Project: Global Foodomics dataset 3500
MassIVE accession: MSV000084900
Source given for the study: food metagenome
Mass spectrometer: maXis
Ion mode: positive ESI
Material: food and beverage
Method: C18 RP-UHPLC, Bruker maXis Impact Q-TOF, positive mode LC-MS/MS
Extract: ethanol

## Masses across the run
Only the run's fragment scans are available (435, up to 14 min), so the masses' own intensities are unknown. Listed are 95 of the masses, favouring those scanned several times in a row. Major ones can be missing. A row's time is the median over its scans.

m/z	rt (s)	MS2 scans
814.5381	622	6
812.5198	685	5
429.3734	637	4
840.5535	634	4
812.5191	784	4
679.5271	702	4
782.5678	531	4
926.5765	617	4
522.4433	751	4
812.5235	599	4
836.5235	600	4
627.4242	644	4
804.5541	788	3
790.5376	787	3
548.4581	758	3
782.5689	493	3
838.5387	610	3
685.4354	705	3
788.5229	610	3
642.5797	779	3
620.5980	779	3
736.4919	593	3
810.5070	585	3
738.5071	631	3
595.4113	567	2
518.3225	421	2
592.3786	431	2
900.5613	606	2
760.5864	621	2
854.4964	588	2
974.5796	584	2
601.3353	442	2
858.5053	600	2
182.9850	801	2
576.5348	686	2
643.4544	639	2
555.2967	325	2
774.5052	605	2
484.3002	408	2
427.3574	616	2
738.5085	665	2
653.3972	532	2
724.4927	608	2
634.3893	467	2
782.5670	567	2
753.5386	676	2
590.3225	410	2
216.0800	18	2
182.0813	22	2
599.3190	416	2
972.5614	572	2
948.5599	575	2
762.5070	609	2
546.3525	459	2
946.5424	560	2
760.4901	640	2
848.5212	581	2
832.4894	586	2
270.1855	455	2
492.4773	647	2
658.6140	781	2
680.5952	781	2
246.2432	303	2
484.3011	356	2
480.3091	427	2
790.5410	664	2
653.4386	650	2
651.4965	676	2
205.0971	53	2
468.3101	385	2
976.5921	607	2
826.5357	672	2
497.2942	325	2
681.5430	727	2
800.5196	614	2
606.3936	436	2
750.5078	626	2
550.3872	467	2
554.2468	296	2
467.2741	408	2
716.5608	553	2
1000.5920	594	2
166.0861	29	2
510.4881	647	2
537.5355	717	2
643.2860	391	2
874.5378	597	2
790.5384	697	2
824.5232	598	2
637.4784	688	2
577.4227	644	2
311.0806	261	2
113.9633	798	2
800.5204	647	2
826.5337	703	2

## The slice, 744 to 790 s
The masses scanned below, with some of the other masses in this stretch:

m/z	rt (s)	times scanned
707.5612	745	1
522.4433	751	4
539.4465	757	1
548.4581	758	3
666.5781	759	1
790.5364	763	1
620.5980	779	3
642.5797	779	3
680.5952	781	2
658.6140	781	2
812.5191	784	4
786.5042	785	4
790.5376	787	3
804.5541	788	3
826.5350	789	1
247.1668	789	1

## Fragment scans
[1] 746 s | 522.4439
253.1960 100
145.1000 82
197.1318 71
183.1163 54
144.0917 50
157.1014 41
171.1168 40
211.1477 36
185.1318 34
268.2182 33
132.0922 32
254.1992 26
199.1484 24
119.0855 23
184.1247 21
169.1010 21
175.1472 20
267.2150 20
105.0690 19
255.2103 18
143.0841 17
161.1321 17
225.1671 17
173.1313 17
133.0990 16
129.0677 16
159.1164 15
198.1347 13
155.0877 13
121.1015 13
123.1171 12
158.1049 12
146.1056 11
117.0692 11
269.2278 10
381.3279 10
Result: By mass alone: 171.1168 C13H15+, 169.1010 C13H13+, 161.1321 C12H17+, 159.1164 C12H15+, 157.1014 C12H13+, 123.1171 C9H15+, 121.1015 C9H13+, 119.0855 C9H11+, 117.0692 C9H9+.

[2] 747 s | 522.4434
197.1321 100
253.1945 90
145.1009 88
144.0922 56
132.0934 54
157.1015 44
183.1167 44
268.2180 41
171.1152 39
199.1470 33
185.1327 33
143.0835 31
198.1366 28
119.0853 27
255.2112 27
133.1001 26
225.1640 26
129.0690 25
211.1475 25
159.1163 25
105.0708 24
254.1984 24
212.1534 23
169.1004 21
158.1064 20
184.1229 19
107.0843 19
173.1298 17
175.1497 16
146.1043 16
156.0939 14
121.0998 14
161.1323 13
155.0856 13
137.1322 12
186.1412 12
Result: By mass alone: 169.1004 C13H13+, 161.1323 C12H17+, 159.1163 C12H15+, 157.1015 C12H13+, 155.0856 C12H11+, 145.1009 C11H13+, 137.1322 C10H17+, 129.0690 C10H9+, 119.0853 C9H11+.

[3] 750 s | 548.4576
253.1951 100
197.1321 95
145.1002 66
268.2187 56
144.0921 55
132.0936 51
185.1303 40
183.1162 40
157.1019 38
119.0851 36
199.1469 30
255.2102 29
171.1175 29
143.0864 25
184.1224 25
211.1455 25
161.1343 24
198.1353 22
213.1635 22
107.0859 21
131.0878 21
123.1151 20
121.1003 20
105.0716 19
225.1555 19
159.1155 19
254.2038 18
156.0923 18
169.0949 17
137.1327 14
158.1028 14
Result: By mass alone: 137.1327 C10H17+, 121.1003 C9H13+, 119.0851 C9H11+, 107.0859 C8H11+.

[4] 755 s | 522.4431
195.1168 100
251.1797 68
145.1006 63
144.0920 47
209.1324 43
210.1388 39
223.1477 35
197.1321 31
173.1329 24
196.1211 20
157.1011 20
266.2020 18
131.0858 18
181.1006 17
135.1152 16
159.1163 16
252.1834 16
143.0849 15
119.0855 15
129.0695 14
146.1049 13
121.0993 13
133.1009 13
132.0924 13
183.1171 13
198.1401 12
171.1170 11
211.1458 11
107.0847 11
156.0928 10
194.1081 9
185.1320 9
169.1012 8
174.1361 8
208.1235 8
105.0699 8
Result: By mass alone: 173.1329 C13H17+, 171.1170 C13H15+, 169.1012 C13H13+, 159.1163 C12H15+, 157.1011 C12H13+, 145.1006 C11H13+, 143.0849 C11H11+, 133.1009 C10H13+, 131.0858 C10H11+, 129.0695 C10H9+, 119.0855 C9H11+, 107.0847 C8H11+, 105.0699 C8H9+.

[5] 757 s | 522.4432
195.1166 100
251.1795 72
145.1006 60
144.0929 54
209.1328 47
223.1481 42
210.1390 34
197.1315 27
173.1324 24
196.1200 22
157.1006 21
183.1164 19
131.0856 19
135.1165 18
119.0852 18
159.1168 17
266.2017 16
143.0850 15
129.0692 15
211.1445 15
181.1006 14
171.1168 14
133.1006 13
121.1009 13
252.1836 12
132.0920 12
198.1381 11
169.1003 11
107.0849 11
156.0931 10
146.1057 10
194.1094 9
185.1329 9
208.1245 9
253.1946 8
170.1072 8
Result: By mass alone: 173.1324 C13H17+, 171.1168 C13H15+, 169.1003 C13H13+, 159.1168 C12H15+, 157.1006 C12H13+, 145.1006 C11H13+, 143.0850 C11H11+, 135.1165 C10H15+, 133.1006 C10H13+, 131.0856 C10H11+, 129.0692 C10H9+, 121.1009 C9H13+, 119.0852 C9H11+, 107.0849 C8H11+. Ranked ion formulas (unconfirmed): C32H61NO2P+, score 0.11.

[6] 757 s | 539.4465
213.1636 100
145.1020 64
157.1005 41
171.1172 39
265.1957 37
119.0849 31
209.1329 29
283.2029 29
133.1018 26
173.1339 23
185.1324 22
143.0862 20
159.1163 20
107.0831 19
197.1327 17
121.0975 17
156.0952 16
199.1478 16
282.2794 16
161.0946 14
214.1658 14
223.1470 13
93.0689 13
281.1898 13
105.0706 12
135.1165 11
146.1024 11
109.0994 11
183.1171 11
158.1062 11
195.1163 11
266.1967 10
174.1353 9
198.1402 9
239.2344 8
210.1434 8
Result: Ion formula probably C36H59O3+. (p = 0.52).
Peak assignments: 281.1898 = C20H25O+; 265.1957 = C20H25+; 223.1470 = C17H19+; 213.1636 = C16H21+; 209.1329 = C16H17+; 199.1478 = C15H19+; 197.1327 = C15H17+; 195.1163 = C15H15+; 185.1324 = C14H17+; 183.1171 = C14H15+; 171.1172 = C13H15+; 159.1163 = C12H15+; 157.1005 = C12H13+; 143.0862 = C11H11+; 135.1165 = C10H15+; 133.1018 = C10H13+; 119.0849 = C9H11+; 105.0706 = C8H9+; 93.0689 = C7H9+

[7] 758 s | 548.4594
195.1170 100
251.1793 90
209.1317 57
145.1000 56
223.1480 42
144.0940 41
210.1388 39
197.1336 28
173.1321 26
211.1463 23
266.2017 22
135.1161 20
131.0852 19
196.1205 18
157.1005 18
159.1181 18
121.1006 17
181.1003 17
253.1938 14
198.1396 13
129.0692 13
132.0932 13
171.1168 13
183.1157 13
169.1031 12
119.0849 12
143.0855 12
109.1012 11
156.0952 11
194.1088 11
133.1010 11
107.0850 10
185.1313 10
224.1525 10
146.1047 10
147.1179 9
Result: By mass alone: 173.1321 C13H17+, 171.1168 C13H15+, 157.1005 C12H13+, 143.0855 C11H11+, 135.1161 C10H15+, 133.1010 C10H13+, 131.0852 C10H11+, 129.0692 C10H9+, 121.1006 C9H13+, 119.0849 C9H11+, 109.1012 C8H13+, 107.0850 C8H11+.

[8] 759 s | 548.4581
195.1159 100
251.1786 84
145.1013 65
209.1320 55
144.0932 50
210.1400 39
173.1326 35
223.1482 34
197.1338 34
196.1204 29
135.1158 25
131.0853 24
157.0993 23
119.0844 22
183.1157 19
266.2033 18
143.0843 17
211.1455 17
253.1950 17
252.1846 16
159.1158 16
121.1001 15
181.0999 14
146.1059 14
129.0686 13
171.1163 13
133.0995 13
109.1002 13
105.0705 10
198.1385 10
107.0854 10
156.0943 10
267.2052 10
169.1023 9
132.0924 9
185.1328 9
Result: By mass alone: 173.1326 C13H17+, 171.1163 C13H15+, 159.1158 C12H15+, 145.1013 C11H13+, 131.0853 C10H11+, 107.0854 C8H11+.

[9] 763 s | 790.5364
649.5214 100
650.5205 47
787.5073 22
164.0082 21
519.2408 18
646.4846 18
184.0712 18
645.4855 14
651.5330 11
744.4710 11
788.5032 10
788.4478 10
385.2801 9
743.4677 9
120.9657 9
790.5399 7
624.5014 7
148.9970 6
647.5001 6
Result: The ion is C45H77NO8P+.

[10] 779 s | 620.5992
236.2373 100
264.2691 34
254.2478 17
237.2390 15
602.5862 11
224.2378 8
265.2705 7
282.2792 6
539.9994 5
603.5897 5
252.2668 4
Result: Fragments are those of a ceramide. Mass fits Cer 40:2;O2, C40H77NO3, as [M+H]+.
Peak assignments: 602.5862 = C40H76NO2+; 282.2792 = C18H36NO+; 264.2691 = C18H34N+; 254.2478 = C16H32NO+; 236.2373 = C16H30N+; 224.2378 = C15H30N+

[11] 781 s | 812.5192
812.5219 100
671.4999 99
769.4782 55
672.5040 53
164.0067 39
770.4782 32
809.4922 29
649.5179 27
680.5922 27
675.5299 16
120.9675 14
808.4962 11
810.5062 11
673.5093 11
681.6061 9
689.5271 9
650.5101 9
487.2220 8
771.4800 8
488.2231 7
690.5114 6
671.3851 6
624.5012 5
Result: C45H76NNaO8P+; most likely C45H76NO8P as [M+Na]+. No structure assigned.

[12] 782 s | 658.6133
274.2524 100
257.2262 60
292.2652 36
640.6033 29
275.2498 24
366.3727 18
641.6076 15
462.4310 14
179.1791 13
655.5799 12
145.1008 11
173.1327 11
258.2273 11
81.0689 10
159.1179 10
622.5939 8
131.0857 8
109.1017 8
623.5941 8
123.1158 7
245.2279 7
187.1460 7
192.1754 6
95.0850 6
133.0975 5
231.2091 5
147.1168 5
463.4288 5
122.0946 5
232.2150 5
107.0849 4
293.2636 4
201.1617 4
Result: C43H80NO3+; most likely C43H79NO3 as [M+H]+. No structure assigned. (p = 0.95).
Peak assignments: 641.6076 = C43H79NO2+•; 640.6033 = C43H78NO2+; 622.5939 = C43H76NO+; 462.4310 = C30H56NO2+; 366.3727 = C24H48NO+; 274.2524 = C19H32N+; 257.2262 = C19H29+; 179.1791 = C13H23+; 173.1327 = C13H17+; 147.1168 = C11H15+; 145.1008 = C11H13+; 131.0857 = C10H11+; 123.1158 = C9H15+; 109.1017 = C8H13+; 107.0849 = C8H11+; 95.0850 = C7H11+; 81.0689 = C6H9+

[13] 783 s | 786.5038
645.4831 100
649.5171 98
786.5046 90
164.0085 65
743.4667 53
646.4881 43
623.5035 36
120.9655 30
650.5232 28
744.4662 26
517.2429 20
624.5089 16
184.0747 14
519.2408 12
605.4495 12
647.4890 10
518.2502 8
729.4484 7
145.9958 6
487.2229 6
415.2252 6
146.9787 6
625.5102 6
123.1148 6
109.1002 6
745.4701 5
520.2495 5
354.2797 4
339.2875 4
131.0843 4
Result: The ion is C43H74NNaO8P+.

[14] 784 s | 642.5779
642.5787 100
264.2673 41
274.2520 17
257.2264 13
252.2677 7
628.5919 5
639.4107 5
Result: Appears at about the same time as scan 10, and the two masses fit one molecule, C40H77NO3, as [M+H]+ there and [M+Na]+ here. Lipid Cer 40:2;O2 (C40H77NO3, [M+Na]+); chains and positions are not fixed. This ion alone may not settle the call. (p = 0.90).
Peak assignments: 642.5787 = C40H77NNaO3+ (precursor); 274.2520 = C19H32N+; 264.2673 = C18H34N+; 257.2264 = C19H29+; 252.2677 = C17H34N+

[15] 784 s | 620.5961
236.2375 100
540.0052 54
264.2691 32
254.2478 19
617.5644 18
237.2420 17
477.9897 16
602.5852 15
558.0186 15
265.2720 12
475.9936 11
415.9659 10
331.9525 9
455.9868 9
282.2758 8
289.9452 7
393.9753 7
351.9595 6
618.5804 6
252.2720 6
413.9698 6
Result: Tentatively the lipid Cer 40:2;O2 (C40H77NO3, [M+H]+). (p = 0.52).
Peak assignments: 602.5852 = C40H76NO2+; 264.2691 = C18H34N+; 254.2478 = C16H32NO+; 236.2375 = C16H30N+

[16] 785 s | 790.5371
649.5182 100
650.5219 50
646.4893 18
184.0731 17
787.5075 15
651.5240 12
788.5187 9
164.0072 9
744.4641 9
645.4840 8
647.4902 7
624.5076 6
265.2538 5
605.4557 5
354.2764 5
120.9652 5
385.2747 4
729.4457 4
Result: Comes out with scan 11, and the two masses fit one molecule, C45H76NO8P, as [M+Na]+ there and [M+H]+ here. That would make the ion C45H77NO8P+.
Peak assignments: 649.5182 = C43H69O4+; 385.2747 = C25H37O3+; 354.2764 = C17H41NO4P+

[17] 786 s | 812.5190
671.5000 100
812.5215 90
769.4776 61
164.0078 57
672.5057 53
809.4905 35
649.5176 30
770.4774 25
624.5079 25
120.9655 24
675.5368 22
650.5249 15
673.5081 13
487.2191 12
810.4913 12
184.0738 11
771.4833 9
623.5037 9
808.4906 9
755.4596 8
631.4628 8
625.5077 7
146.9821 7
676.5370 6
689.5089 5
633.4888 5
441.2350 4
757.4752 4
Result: Ion formula probably C45H76NNaO8P+. (p = 0.83).
Peak assignments: 812.5215 = C45H76NNaO8P+ (precursor); 769.4776 = C43H71NaO8P+; 757.4752 = C42H71NaO8P+; 755.4596 = C42H69NaO8P+; 633.4888 = C42H65O4+; 623.5037 = C41H67O4+; 164.0078 = C2H8NNaO4P+; 146.9821 = C2H5NaO4P+

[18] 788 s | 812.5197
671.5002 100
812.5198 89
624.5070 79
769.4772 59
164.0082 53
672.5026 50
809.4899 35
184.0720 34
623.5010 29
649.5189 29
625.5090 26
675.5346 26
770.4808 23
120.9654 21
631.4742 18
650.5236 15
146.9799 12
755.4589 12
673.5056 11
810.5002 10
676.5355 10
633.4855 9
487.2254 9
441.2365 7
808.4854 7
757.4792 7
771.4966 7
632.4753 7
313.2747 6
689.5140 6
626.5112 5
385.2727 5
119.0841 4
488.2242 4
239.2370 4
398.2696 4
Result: Ion formula probably C45H76NNaO8P+. (p = 0.83).
Peak assignments: 812.5198 = C45H76NNaO8P+ (precursor); 771.4966 = C45H72O8P+; 769.4772 = C43H71NaO8P+; 755.4589 = C42H69NaO8P+; 649.5189 = C43H69O4+; 487.2254 = C27H36O6P+; 441.2365 = C21H39NaO6P+; 398.2696 = C25H36NO3+; 385.2727 = C25H37O3+; 313.2747 = C19H37O3+; 239.2370 = C16H31O+; 164.0082 = C2H8NNaO4P+

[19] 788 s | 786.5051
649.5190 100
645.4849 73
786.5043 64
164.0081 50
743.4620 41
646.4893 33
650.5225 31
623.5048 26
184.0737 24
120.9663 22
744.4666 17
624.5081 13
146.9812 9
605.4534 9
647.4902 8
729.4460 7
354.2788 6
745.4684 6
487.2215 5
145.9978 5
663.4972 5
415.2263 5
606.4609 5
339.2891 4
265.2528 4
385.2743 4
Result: Ion formula probably C43H74NNaO8P+. (p = 0.74).
Peak assignments: 786.5043 = C43H74NNaO8P+ (precursor); 743.4620 = C41H69NaO8P+; 729.4460 = C40H67NaO8P+; 623.5048 = C41H67O4+; 487.2215 = C25H37NaO6P+; 415.2263 = C28H31O3+; 385.2743 = C25H37O3+; 354.2788 = C24H36NO+; 339.2891 = C21H39O3+; 265.2528 = C18H33O+; 164.0081 = C2H8NNaO4P+; 146.9812 = C2H5NaO4P+; 145.9978 = C2H6NNaO3P+

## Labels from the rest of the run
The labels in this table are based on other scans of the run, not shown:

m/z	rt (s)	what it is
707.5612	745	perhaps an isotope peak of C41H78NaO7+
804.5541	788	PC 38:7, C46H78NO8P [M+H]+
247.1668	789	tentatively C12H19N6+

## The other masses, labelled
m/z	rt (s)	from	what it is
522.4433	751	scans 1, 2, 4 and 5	unknown
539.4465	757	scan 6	tentatively C36H59O3+
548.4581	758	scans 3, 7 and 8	unknown
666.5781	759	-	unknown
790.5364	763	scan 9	probably C45H77NO8P+
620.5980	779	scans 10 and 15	Cer 40:2;O2, C40H77NO3 [M+H]+
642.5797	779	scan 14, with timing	probably [M+Na]+ of the molecule that gives 620.5980 (Cer 40:2;O2)
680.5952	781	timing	probably [M+Na]+ of the molecule that gives 658.6140 (C43H79NO3)
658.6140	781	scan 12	probably C43H79NO3 [M+H]+
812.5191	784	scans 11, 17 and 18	probably C45H76NO8P [M+Na]+
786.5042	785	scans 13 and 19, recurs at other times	probably C43H74NNaO8P+ (perhaps background, or a peak's tail)
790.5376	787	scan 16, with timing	probably [M+H]+ of the molecule that gives 812.5191 (C45H76NO8P)
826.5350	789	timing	probably [M+Na]+ of the molecule that gives 804.5541 (PC 38:7)

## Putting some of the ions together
- At 779 s, 2 masses probably come from one molecule, Cer 40:2;O2 (C40H77NO3): 620.5980 [M+H]+ and 642.5797 [M+Na]+.
- At 781 s, 2 masses probably come from one molecule, C43H79NO3: 658.6140 [M+H]+ and 680.5952 [M+Na]+.
- At 784 s, 2 masses probably come from one molecule, C45H76NO8P: 812.5191 [M+Na]+ and 790.5376 [M+H]+.
- At 788 s, 2 masses probably come from one molecule, PC 38:7 (C46H78NO8P): 804.5541 [M+H]+ and 826.5350 [M+Na]+.